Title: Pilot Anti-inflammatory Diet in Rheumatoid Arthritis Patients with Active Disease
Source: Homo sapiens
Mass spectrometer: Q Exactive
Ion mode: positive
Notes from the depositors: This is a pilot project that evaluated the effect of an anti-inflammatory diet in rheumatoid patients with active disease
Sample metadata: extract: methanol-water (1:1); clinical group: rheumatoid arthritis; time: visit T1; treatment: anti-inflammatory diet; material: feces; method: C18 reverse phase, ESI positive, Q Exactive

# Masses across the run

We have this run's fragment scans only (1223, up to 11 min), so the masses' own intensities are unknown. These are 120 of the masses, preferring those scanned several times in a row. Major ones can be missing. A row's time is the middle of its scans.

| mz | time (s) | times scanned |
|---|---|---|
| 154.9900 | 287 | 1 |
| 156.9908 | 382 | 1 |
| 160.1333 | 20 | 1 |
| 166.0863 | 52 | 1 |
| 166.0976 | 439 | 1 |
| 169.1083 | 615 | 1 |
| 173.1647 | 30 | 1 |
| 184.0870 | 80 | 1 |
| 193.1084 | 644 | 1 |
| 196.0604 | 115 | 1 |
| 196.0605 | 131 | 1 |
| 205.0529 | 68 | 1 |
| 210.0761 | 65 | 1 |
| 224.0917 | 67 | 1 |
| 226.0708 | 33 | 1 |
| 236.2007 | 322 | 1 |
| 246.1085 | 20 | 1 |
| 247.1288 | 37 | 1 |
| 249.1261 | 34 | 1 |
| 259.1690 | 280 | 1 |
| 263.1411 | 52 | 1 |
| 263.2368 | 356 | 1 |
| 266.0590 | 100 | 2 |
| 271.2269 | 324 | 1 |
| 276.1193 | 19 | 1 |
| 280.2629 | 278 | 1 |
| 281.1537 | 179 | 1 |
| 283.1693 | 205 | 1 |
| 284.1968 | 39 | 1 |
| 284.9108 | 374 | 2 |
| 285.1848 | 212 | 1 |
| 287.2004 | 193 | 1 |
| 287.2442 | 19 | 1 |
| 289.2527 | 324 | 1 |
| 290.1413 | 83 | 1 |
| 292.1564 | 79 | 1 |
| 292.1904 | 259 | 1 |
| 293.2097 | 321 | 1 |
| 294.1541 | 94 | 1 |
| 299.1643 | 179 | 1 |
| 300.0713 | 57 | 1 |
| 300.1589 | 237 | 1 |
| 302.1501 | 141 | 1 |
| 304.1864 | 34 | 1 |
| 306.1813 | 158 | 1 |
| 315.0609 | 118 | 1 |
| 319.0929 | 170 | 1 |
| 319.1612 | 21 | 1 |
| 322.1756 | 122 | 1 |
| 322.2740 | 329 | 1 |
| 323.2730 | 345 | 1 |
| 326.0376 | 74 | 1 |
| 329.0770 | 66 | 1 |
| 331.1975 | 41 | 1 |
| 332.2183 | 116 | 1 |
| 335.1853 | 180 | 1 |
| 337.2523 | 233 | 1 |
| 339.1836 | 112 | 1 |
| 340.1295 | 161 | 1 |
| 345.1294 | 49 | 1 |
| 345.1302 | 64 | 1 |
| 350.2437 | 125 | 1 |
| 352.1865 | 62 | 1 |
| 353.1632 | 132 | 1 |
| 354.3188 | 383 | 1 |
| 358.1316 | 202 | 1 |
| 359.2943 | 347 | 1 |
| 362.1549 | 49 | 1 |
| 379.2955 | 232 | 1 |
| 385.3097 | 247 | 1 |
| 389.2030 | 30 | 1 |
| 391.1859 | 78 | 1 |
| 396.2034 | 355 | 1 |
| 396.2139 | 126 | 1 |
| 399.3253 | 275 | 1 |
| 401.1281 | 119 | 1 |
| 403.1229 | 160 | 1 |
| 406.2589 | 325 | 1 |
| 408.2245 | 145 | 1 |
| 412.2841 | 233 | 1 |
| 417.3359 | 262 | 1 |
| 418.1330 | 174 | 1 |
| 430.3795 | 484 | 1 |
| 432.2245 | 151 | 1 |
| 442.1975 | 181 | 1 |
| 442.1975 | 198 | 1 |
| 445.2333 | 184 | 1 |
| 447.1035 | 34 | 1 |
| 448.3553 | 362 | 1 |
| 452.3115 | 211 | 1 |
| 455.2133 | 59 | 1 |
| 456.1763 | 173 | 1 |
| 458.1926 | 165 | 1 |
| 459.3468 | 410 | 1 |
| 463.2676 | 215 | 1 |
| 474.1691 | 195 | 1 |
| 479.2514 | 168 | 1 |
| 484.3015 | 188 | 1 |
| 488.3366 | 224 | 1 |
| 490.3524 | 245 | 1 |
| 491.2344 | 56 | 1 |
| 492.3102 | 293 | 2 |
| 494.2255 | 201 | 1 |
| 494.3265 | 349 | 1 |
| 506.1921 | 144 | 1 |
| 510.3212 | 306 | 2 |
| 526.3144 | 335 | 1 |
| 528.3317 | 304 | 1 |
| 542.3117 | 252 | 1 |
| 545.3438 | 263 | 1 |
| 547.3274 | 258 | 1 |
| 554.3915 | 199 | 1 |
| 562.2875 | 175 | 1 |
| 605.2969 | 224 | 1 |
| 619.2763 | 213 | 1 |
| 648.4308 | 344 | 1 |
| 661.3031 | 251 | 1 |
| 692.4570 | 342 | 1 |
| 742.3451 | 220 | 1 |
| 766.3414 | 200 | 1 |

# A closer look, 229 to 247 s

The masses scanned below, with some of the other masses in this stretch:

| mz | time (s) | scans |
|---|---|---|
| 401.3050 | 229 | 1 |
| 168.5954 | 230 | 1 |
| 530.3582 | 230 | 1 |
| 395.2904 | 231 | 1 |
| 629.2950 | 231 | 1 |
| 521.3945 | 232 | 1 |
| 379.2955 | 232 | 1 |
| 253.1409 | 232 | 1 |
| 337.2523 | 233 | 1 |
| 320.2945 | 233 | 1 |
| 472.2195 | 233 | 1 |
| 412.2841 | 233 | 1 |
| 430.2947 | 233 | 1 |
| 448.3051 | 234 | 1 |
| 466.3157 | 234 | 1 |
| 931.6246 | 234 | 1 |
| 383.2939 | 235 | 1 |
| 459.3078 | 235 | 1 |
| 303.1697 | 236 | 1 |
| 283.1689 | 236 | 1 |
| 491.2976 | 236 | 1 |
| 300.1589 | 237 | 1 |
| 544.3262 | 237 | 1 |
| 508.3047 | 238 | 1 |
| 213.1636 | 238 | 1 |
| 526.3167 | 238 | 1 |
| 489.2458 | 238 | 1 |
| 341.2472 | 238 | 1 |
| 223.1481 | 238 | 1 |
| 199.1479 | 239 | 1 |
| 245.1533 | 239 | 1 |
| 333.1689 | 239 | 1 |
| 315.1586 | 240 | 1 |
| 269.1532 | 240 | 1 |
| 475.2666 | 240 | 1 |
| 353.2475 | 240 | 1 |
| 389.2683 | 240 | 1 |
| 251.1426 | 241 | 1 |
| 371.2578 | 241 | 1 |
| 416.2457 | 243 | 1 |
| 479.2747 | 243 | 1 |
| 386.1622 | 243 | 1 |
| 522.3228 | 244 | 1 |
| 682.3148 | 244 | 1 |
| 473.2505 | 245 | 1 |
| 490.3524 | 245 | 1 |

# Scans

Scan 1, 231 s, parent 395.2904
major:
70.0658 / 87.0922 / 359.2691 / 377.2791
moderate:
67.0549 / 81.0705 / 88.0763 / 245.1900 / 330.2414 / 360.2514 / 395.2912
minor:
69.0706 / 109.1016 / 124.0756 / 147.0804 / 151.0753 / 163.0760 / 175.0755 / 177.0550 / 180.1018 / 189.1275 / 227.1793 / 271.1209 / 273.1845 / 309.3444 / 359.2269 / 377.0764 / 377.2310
Ion C22H39N2O4+, likely [M+H]+ of C22H38N2O4; structure open. Confidence 0.82.
Fragment ions: 67.0549 = C5H7+; 69.0706 = C5H9+; 70.0658 = C4H8N+; 81.0705 = C6H9+; 87.0922 = C4H11N2+; 88.0763 = C4H10NO+; 109.1016 = C8H13+; 124.0756 = C7H10NO+; 147.0804 = C10H11O+; 151.0753 = C9H11O2+; 163.0760 = C10H11O2+; 175.0755 = C11H11O2+; 177.0550 = C10H9O3+; 180.1018 = C10H14NO2+; 189.1275 = C13H17O+; 245.1900 = C17H25O+ (C5H14N2O3 lost); 359.2691 = C22H35N2O2+ (2 H2O lost); 377.2791 = C22H37N2O3+ (H2O lost); 395.2912 = precursor

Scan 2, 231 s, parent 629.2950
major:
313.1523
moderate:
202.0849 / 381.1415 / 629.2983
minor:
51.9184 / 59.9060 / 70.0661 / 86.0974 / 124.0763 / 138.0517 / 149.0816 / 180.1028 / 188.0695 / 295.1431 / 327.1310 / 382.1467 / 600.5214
Ion C33H42N4NaO7+, likely [M+Na]+ of C33H42N4O7; structure open. Confidence 0.80. Class: Tetrapyrroles and derivatives.
Fragment ions: 70.0661 = C4H8N+; 86.0974 = C5H12N+; 124.0763 = C7H10NO+; 180.1028 = C10H14NO2+; 202.0849 = C10H13NNaO2+; 295.1431 = C16H20N2NaO2+; 629.2983 = precursor

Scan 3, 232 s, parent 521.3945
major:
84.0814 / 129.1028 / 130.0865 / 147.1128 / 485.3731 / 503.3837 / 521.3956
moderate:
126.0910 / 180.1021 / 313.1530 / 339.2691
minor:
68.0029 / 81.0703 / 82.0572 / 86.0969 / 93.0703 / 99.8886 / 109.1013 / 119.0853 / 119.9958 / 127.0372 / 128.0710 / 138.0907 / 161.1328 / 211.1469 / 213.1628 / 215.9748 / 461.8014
Ion C30H53N2O5+, likely [M+H]+ of C30H52N2O5; structure open. Confidence 0.93. Class: Steroids and steroid derivatives.
Fragment ions: 81.0703 = C6H9+; 84.0814 = C5H10N+; 86.0969 = C5H12N+; 93.0703 = C7H9+; 109.1013 = C8H13+; 119.0853 = C9H11+; 126.0910 = C7H12NO+; 128.0710 = C6H10NO2+; 129.1028 = C6H13N2O+; 130.0865 = C6H12NO2+; 138.0907 = C8H12NO+; 147.1128 = C6H15N2O2+; 161.1328 = C12H17+; 180.1021 = C10H14NO2+; 485.3731 = C30H49N2O3+ (2 H2O lost); 503.3837 = C30H51N2O4+ (H2O lost); 521.3956 = precursor

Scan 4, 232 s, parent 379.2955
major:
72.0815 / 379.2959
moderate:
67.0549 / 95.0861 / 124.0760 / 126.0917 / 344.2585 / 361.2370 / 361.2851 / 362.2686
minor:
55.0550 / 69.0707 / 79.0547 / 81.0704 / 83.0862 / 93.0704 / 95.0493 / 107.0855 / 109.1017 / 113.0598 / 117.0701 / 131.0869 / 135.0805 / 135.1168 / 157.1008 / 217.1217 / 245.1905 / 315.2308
Ion formula C22H39N2O3+; adduct and structure open. Confidence 0.99.
Fragment ions: 55.0550 = C4H7+; 67.0549 = C5H7+; 69.0707 = C5H9+; 72.0815 = C4H10N+; 79.0547 = C6H7+; 81.0704 = C6H9+; 83.0862 = C6H11+; 93.0704 = C7H9+; 95.0493 = C6H7O+; 95.0861 = C7H11+; 107.0855 = C8H11+; 109.1017 = C8H13+; 113.0598 = C6H9O2+; 117.0701 = C9H9+; 124.0760 = C7H10NO+; 126.0917 = C7H12NO+; 135.0805 = C9H11O+; 135.1168 = C10H15+; 157.1008 = C12H13+; 245.1905 = C17H25O+ (C5H14N2O2 lost); 344.2585 = C22H34NO2+ (H2O + NH3 lost); 361.2851 = C22H37N2O2+ (H2O lost); 362.2686 = C22H36NO3+ (NH3 lost); 379.2959 = precursor

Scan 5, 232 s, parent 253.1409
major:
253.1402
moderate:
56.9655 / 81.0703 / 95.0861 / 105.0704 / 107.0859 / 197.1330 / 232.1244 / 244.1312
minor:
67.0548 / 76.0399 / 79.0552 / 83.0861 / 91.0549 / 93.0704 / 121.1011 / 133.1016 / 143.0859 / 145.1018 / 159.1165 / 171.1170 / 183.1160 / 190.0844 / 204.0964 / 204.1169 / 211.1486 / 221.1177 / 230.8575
Tentative composition C12H22NaO4+. This ion alone may not settle the call. Confidence 0.89.
Fragment ions: 67.0548 = C5H7+ (C7H15NaO4 lost); 79.0552 = C6H7+; 81.0703 = C6H9+ (C6H13NaO4 lost); 83.0861 = C6H11+ (C6H11NaO4 lost); 91.0549 = C7H7+; 93.0704 = C7H9+; 95.0861 = C7H11+ (C5H11NaO4 lost); 105.0704 = C8H9+; 107.0859 = C8H11+; 121.1011 = C9H13+; 133.1016 = C10H13+; 143.0859 = C11H11+; 145.1018 = C11H13+; 159.1165 = C12H15+; 253.1402 = precursor

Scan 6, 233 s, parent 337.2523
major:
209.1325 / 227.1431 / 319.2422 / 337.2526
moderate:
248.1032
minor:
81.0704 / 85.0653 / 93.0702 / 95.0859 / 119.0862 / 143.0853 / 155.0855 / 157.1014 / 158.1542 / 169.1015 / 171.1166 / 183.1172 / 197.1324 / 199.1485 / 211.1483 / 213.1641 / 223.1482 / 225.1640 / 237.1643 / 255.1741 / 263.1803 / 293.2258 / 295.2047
Tentative composition C24H33O+. May be an in-source fragment. Confidence 0.84.
Fragment ions: 81.0704 = C6H9+; 85.0653 = C5H9O+; 157.1014 = C12H13+ (C12H20O lost); 171.1166 = C13H15+ (C11H18O lost); 183.1172 = C14H15+ (C10H18O lost); 199.1485 = C15H19+ (C9H14O lost); 209.1325 = C16H17+ (C8H16O lost); 211.1483 = C16H19+ (C8H14O lost); 223.1482 = C17H19+ (C7H14O lost); 225.1640 = C17H21+ (C7H12O lost); 227.1431 = C16H19O+ (C8H14 lost); 237.1643 = C18H21+ (C6H12O lost); 293.2258 = C22H29+ (C2H4O lost); 319.2422 = C24H31+ (H2O lost); 337.2526 = precursor

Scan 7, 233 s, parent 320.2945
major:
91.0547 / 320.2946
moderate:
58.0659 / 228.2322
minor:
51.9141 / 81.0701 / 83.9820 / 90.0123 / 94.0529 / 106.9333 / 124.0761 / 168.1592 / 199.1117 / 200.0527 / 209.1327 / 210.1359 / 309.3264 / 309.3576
Ion C21H38NO+, likely [M]+ of C21H38NO; structure open. Confidence 0.92. Class: Benzene and substituted derivatives.
Fragment ions: 58.0659 = C3H8N+; 91.0547 = C7H7+; 124.0761 = C7H10NO+ (C14H28 lost); 228.2322 = C14H30NO+ (C7H8 lost); 320.2946 = precursor

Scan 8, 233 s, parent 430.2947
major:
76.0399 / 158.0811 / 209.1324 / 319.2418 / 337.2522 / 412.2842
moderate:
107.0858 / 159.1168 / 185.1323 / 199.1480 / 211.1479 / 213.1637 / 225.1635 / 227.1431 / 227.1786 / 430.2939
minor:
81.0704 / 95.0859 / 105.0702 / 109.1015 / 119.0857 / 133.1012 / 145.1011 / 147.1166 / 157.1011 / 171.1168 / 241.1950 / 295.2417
Ion formula C26H40NO4+; adduct and structure open. Confidence 1.00. Class: Steroids and steroid derivatives.
Fragment ions: 76.0399 = C2H6NO2+; 81.0704 = C6H9+; 95.0859 = C7H11+; 105.0702 = C8H9+; 107.0858 = C8H11+; 109.1015 = C8H13+; 119.0857 = C9H11+; 133.1012 = C10H13+; 145.1011 = C11H13+; 147.1166 = C11H15+; 157.1011 = C12H13+; 158.0811 = C7H12NO3+; 159.1168 = C12H15+; 171.1168 = C13H15+; 185.1323 = C14H17+; 199.1480 = C15H19+; 209.1324 = C16H17+; 211.1479 = C16H19+; 213.1637 = C16H21+; 225.1635 = C17H21+; 227.1431 = C16H19O+; 241.1950 = C18H25+ (C8H15NO4 lost); 295.2417 = C22H31+ (C4H9NO4 lost); 319.2418 = C24H31+; 337.2522 = C24H33O+ (C2H7NO3 lost); 412.2842 = C26H38NO3+ (H2O lost); 430.2939 = precursor

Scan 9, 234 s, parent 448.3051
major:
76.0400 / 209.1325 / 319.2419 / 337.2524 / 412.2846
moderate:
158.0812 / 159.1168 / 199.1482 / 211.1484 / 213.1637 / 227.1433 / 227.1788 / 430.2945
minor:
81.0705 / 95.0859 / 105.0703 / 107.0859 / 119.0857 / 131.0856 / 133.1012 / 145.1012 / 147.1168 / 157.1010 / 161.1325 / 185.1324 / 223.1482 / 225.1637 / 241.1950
[M+H-H2O]+, C26H43NO6, CC(CCC(O)=NCC(=O)O)C1CCC2C3C(O)CC4CC(O)CCC4(C)C3CC(O)C12C, glycocholic acid [level 2].
Fragment ions: 76.0400 = C2H6NO2+; 81.0705 = C6H9+; 95.0859 = C7H11+; 105.0703 = C8H9+; 107.0859 = C8H11+; 119.0857 = C9H11+; 131.0856 = C10H11+; 133.1012 = C10H13+; 145.1012 = C11H13+; 147.1168 = C11H15+; 157.1010 = C12H13+; 158.0812 = C7H12NO3+; 159.1168 = C12H15+; 161.1325 = C12H17+; 185.1324 = C14H17+; 199.1482 = C15H19+; 209.1325 = C16H17+; 211.1484 = C16H19+; 213.1637 = C16H21+; 223.1482 = C17H19+; 225.1637 = C17H21+; 227.1433 = C16H19O+; 227.1788 = C17H23+; 241.1950 = C18H25+; 319.2419 = C24H31+; 337.2524 = C24H33O+; 412.2846 = C26H38NO3+ (2 H2O lost); 430.2945 = C26H40NO4+ (H2O lost)

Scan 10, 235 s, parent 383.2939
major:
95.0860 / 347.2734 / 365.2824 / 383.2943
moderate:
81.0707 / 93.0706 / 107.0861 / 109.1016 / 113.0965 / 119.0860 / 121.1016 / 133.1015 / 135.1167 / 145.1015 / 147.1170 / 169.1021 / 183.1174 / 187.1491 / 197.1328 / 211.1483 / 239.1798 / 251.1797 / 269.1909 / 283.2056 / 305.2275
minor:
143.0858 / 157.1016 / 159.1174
Ion formula C26H39O2+; adduct and structure open. Confidence 0.99.
Fragment ions: 81.0707 = C6H9+; 93.0706 = C7H9+; 95.0860 = C7H11+; 107.0861 = C8H11+; 109.1016 = C8H13+; 113.0965 = C7H13O+; 119.0860 = C9H11+; 121.1016 = C9H13+; 133.1015 = C10H13+; 135.1167 = C10H15+; 143.0858 = C11H11+; 145.1015 = C11H13+; 147.1170 = C11H15+; 157.1016 = C12H13+; 159.1174 = C12H15+; 169.1021 = C13H13+; 183.1174 = C14H15+; 187.1491 = C14H19+ (C12H20O2 lost); 197.1328 = C15H17+ (C11H22O2 lost); 211.1483 = C16H19+ (C10H20O2 lost); 239.1798 = C18H23+ (C8H16O2 lost); 251.1797 = C19H23+ (C7H16O2 lost); 269.1909 = C19H25O+ (C7H14O lost); 283.2056 = C20H27O+ (C6H12O lost); 305.2275 = C23H29+; 347.2734 = C26H35+ (2 H2O lost); 383.2943 = precursor
Structure candidates, most likely first: 0.11 CC(=O)CCCC(C)C1CCC2C3=CC=C4CC(O)CC(O)C4(C)C3CCC21C as [M+H-H2O]+; 0.03 CC(C=CC(C)C1CC(O)C2=C3CC(O)C4CC(O)CCC4(C)C3CCC21C)CO as [M+H-2H2O]+; 0.86 other

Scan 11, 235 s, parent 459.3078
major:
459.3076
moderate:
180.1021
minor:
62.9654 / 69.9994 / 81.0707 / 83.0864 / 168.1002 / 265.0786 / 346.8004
Ion formula C26H44NaO5+; adduct and structure open. This ion alone may not settle the call.

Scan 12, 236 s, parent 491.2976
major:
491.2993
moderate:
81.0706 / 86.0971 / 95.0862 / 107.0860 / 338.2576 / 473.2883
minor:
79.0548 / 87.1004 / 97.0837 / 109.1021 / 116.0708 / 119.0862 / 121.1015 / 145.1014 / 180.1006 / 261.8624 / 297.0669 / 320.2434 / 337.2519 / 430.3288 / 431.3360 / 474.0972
[2M+H]+ of C12H23NO2S; best candidate, uncertain: 2-octyl-1,3-thiazolidine-4-carboxylic acid, CCCCCCCCC1NC(C(=O)O)CS1. This ion alone may not settle the call. Confidence 0.50.
Fragment ions: 79.0548 = C6H7+; 81.0706 = C6H9+; 86.0971 = C5H12N+; 95.0862 = C7H11+; 107.0860 = C8H11+; 109.1021 = C8H13+; 116.0708 = C5H10NO2+; 119.0862 = C9H11+; 121.1015 = C9H13+; 145.1014 = C11H13+; 320.2434 = C17H38NS2+ (C7H9NO4 lost); 337.2519 = C16H37N2O3S+ (C8H10OS lost); 338.2576 = C19H34N2O3+•; 473.2883 = C24H45N2O3S2+ (H2O lost); 491.2993 = precursor

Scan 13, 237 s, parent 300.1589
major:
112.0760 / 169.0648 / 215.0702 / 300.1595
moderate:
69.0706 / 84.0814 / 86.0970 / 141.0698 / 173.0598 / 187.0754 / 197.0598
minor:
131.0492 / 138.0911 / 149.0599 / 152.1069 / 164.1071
[M+H]+ of C18H21NO3; best candidate, uncertain: O=C(C=CC=CC=Cc1ccc(O)c(O)c1)N1CCCCC1. Confidence 0.56.
Fragment ions: 69.0706 = C5H9+; 84.0814 = C5H10N+; 86.0970 = C5H12N+; 112.0760 = C6H10NO+ (C12H12O2 lost); 131.0492 = C9H7O+ (C9H15NO2 lost); 141.0698 = C11H9+ (C7H13NO3 lost); 149.0599 = C9H9O2+ (C9H13NO lost); 152.1069 = C9H14NO+ (C9H8O2 lost); 164.1071 = C10H14NO+ (C8H8O2 lost); 169.0648 = C12H9O+ (C6H13NO2 lost); 173.0598 = C11H9O2+ (C7H13NO lost); 187.0754 = C12H11O2+ (C6H11NO lost); 197.0598 = C13H9O2+ (C5H13NO lost); 215.0702 = C13H11O3+ (C5H11N lost); 300.1595 = precursor
Structure candidates for C18H21NO3 [M+H]+, most likely first: 0.56 O=C(C=CC=CC=Cc1ccc(O)c(O)c1)N1CCCCC1; 0.44 other

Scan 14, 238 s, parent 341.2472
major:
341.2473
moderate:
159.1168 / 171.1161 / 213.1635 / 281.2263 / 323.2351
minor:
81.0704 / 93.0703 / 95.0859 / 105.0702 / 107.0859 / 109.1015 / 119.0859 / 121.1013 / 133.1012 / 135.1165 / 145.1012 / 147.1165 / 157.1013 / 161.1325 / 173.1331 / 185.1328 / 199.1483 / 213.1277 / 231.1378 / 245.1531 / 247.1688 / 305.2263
Ion C23H33O2+, likely [M+H-2H2O]+ of C23H36O4; structure open. Confidence 0.96. Class: Steroids and steroid derivatives.
Fragment ions: 81.0704 = C6H9+; 93.0703 = C7H9+; 95.0859 = C7H11+; 105.0702 = C8H9+; 107.0859 = C8H11+; 109.1015 = C8H13+; 119.0859 = C9H11+; 121.1013 = C9H13+; 133.1012 = C10H13+; 135.1165 = C10H15+; 145.1012 = C11H13+ (C12H20O2 lost); 147.1165 = C11H15+ (C12H18O2 lost); 157.1013 = C12H13+ (C11H20O2 lost); 159.1168 = C12H15+ (C11H18O2 lost); 161.1325 = C12H17+ (C11H16O2 lost); 173.1331 = C13H17+ (C10H16O2 lost); 185.1328 = C14H17+ (C9H16O2 lost); 199.1483 = C15H19+ (C8H14O2 lost); 213.1277 = C15H17O+ (C8H16O lost); 213.1635 = C16H21+ (C7H12O2 lost); 231.1378 = C15H19O2+ (C8H14 lost); 245.1531 = C16H21O2+ (C7H12 lost); 247.1688 = C16H23O2+ (C7H10 lost); 281.2263 = C21H29+ (C2H4O2 lost); 305.2263 = C23H29+ (2 H2O lost); 341.2473 = precursor

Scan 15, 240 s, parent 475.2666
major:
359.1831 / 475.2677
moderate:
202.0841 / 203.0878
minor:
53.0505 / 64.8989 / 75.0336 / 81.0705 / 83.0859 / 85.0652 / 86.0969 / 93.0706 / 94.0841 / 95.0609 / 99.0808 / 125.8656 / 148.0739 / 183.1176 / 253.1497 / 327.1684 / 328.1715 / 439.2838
Ion C25H40NaO7+, likely [M+Na]+ of C25H40O7; structure open. Confidence 0.71.
Fragment ions: 81.0705 = C6H9+; 83.0859 = C6H11+; 85.0652 = C5H9O+; 93.0706 = C7H9+; 183.1176 = C14H15+; 359.1831 = C19H28NaO5+ (C6H12O2 lost); 475.2677 = precursor
Structure candidates for C25H40O7 [M+Na]+, most likely first: 0.19 CCC(C)(C)C(=O)OC1CC(CO)C=C2C=CC(C)C(CCC(O)CC(O)CC(=O)O)C21; 0.14 CCC(C)(C)C(=O)OC1CC(C)C(O)C2=CC(O)C(C)C(CCC3CC(O)CC(=O)O3)C21; 0.06 CCC(C)(C)C(=O)OC1CC(C(=O)O)CC2CCC(C)C(CCC3CC(O)CC(=O)O3)C21; 0.05 CCC(C)(C)C(=O)OC1CC(C)CC2=CC(=O)C(C)C(CCC(O)CC(O)CC(=O)O)C21; 0.56 other

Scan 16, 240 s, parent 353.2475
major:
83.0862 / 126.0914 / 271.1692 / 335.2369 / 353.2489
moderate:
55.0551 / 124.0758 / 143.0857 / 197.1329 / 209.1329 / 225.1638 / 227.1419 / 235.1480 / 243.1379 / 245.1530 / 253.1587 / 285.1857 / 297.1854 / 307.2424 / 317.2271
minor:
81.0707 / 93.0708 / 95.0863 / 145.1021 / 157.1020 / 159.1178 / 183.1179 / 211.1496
Ion formula C24H33O2+; adduct and structure open. Confidence 1.00. Class: Steroids and steroid derivatives. May be an in-source fragment.
Fragment ions: 55.0551 = C4H7+; 81.0707 = C6H9+; 83.0862 = C6H11+; 93.0708 = C7H9+; 95.0863 = C7H11+; 143.0857 = C11H11+; 145.1021 = C11H13+; 157.1020 = C12H13+ (C12H20O2 lost); 159.1178 = C12H15+ (C12H18O2 lost); 183.1179 = C14H15+ (C10H18O2 lost); 197.1329 = C15H17+ (C9H16O2 lost); 209.1329 = C16H17+ (C8H16O2 lost); 225.1638 = C17H21+ (C7H12O2 lost); 235.1480 = C18H19+ (C6H14O2 lost); 243.1379 = C16H19O2+ (C8H14 lost); 245.1530 = C16H21O2+ (C8H12 lost); 253.1587 = C18H21O+ (C6H12O lost); 271.1692 = C18H23O2+ (C6H10 lost); 285.1857 = C19H25O2+ (C5H8 lost); 297.1854 = C20H25O2+ (C4H8 lost); 307.2424 = C23H31+ (CH2O2 lost); 317.2271 = C24H29+ (2 H2O lost); 335.2369 = C24H31O+ (H2O lost); 353.2489 = precursor

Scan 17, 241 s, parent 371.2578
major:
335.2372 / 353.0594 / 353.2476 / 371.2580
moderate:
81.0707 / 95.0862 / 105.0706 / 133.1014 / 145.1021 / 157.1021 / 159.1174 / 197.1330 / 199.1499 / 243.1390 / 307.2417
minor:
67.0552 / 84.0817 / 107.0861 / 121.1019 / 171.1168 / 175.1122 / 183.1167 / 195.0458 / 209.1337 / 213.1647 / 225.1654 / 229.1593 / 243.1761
Mass differences fit H2O to 353.2476, 2 H2O to 335.2372, CH2O2 + H2O to 307.2417. Low-mass fragments fit 171.1168 C13H15+, 159.1174 C12H15+, 133.1014 C10H13+, 121.1019 C9H13+, 107.0861 C8H11+, 105.0706 C8H9+, 95.0862 C7H11+.

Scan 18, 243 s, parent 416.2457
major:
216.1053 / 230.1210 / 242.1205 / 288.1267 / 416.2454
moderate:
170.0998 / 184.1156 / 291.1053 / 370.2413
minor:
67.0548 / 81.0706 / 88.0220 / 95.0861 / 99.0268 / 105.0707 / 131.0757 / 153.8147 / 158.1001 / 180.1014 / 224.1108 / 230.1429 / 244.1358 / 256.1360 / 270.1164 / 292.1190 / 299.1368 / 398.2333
Mass differences fit CH2O2 to 370.2413. Candidate ion formulas, none certain: C21H38NO5S+, score 0.63. The first would be C21H37NO5S as [M+H]+. Assuming C21H38NO5S+: assigned product ions: 370.2413 C20H36NO3S+, 288.1267 C13H22NO4S+, 270.1164 C13H20NO3S+, 242.1205 C12H20NO2S+, 230.1210 C11H20NO2S+, 224.1108 C12H18NOS+, 216.1053 C10H18NO2S+, 184.1156 C10H18NS+, 180.1014 C10H14NO2+, 170.0998 C9H16NS+, 95.0861 C7H11+, 81.0706 C6H9+, 67.0548 C5H7+.

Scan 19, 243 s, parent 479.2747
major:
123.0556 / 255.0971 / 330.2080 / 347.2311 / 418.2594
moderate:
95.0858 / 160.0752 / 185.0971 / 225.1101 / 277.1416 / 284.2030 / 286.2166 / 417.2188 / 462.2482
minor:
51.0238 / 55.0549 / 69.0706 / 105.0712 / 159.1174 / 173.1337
Tentative composition C25H39N2O7+. Confidence 0.71.
Fragment ions: 51.0238 = C4H3+; 55.0549 = C4H7+; 69.0706 = C5H9+; 95.0858 = C7H11+; 123.0556 = C6H7N2O+; 159.1174 = C12H15+; 160.0752 = C10H10NO+; 173.1337 = C13H17+; 185.0971 = C13H13O+; 255.0971 = C11H15N2O5+; 286.2166 = C19H28NO+ (C6H11NO6 lost); 330.2080 = C20H28NO3+ (C5H11NO4 lost); 418.2594 = C24H36NO5+ (CH3NO2 lost); 462.2482 = C25H36NO7+ (NH3 lost)

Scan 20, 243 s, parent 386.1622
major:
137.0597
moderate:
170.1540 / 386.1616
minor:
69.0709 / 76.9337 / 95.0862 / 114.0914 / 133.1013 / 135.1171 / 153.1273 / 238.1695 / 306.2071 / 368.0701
Low-mass fragments fit 170.1540 C10H20NO+, 153.1273 C10H17O+, 135.1171 C10H15+. Candidate ion formulas, none certain: C18H28NO6S+, score 0.36; C21H25ClN3O2+, score 0.17.

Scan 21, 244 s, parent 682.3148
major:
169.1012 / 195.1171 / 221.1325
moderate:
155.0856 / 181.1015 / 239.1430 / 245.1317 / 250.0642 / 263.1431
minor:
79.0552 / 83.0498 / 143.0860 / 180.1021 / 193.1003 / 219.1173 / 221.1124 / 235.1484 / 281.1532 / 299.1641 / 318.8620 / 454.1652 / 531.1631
Low-mass fragments fit 169.1012 C13H13+, 155.0856 C12H11+, 143.0860 C11H11+, 83.0498 C5H7O+. Candidate ion formulas, none certain: C36H48N3O8S+, score 0.13.

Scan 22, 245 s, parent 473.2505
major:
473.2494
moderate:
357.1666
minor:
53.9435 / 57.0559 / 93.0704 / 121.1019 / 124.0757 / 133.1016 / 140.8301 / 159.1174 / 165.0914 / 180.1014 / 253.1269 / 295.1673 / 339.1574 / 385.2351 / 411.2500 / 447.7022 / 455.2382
Tentative composition C25H38NaO7+. Confidence 0.56.
Fragment ions: 93.0704 = C7H9+; 121.1019 = C9H13+; 133.1016 = C10H13+; 159.1174 = C12H15+; 165.0914 = C10H13O2+; 295.1673 = C18H24NaO2+ (C7H14O5 lost); 339.1574 = C19H24NaO4+ (C6H14O3 lost); 357.1666 = C19H26NaO5+ (C6H12O2 lost); 385.2351 = C22H34NaO4+ (C3H4O3 lost); 411.2500 = C24H36NaO4+ (CH2O3 lost); 473.2494 = precursor
Structure candidates for C25H38O7 [M+Na]+, most likely first: 0.08 CCC(C)(C)C(=O)OC1CC(C)(O)C=C2C(O)=CC(C)C(CCC3CC(O)CC(=O)O3)C21; 0.03 CCC(C)(C)C(=O)OC1CC(CO)C2OC23C=CC(C)C(CCC2CC(O)CC(=O)O2)C13 (in silico); 0.89 other

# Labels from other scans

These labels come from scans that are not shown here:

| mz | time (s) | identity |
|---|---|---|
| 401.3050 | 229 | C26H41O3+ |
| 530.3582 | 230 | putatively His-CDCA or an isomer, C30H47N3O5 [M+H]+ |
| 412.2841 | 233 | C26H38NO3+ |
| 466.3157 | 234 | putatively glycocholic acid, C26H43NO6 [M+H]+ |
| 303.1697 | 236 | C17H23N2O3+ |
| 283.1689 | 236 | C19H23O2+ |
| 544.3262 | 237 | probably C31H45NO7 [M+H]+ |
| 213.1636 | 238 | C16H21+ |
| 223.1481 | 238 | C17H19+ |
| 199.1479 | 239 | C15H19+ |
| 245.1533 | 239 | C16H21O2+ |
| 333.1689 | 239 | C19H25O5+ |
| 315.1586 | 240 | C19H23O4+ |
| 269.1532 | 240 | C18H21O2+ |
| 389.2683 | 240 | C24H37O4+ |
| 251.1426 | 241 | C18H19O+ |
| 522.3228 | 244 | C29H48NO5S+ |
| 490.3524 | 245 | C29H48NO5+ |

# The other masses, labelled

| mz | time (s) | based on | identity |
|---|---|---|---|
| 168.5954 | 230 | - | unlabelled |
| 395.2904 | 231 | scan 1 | probably C22H38N2O4 [M+H]+ |
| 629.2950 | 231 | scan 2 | probably C33H42N4O7 [M+Na]+ |
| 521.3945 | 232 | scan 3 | probably C30H52N2O5 [M+H]+ |
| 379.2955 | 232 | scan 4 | C22H39N2O3+ |
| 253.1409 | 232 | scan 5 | tentatively C12H22NaO4+ |
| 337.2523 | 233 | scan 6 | tentatively C24H33O+ |
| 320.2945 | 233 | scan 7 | probably C21H38NO [M]+ |
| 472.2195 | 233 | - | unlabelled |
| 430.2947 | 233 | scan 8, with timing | probably [M+H-2H2O]+ of the molecule that gives 466.3157 (putatively glycocholic acid) |
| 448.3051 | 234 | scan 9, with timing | probably [M+H-H2O]+ of the molecule that gives 466.3157 (putatively glycocholic acid) |
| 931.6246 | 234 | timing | probably [2M+H]+ of the molecule that gives 466.3157 (putatively glycocholic acid) |
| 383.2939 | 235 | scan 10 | C26H39O2+ |
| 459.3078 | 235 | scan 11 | probably C26H44NaO5+ |
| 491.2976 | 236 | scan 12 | tentatively 2-octyl-1,3-thiazolidine-4-carboxylic acid, C12H23NO2S [2M+H]+ |
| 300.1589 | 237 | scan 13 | tentatively O=C(C=CC=CC=Cc1ccc(O)c(O)c1)N1CCCCC1, C18H21NO3 [M+H]+ |
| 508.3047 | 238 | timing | probably [M+H-2H2O]+ of the molecule that gives 544.3262 (C31H45NO7) |
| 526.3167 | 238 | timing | probably [M+H-H2O]+ of the molecule that gives 544.3262 (C31H45NO7) |
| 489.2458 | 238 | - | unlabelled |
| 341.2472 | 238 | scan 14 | probably C23H36O4 [M+H-2H2O]+ |
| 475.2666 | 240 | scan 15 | probably C25H40O7 [M+Na]+ |
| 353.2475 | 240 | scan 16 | C24H33O2+ |
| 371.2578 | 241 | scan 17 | unlabelled |
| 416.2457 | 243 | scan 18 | unlabelled |
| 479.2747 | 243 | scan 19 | tentatively C25H39N2O7+ |
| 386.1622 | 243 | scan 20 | unlabelled |
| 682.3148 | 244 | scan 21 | unlabelled |
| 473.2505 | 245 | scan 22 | tentatively C25H38NaO7+ |

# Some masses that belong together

- At 234 s, 4 masses probably come from one molecule, putatively glycocholic acid (C26H43NO6): 466.3157 [M+H]+, 448.3051 [M+H-H2O]+, 430.2947 [M+H-2H2O]+ and 931.6246 [2M+H]+.
- At 237 s, 3 masses probably come from one molecule, C31H45NO7: 544.3262 [M+H]+, 526.3167 [M+H-H2O]+ and 508.3047 [M+H-2H2O]+.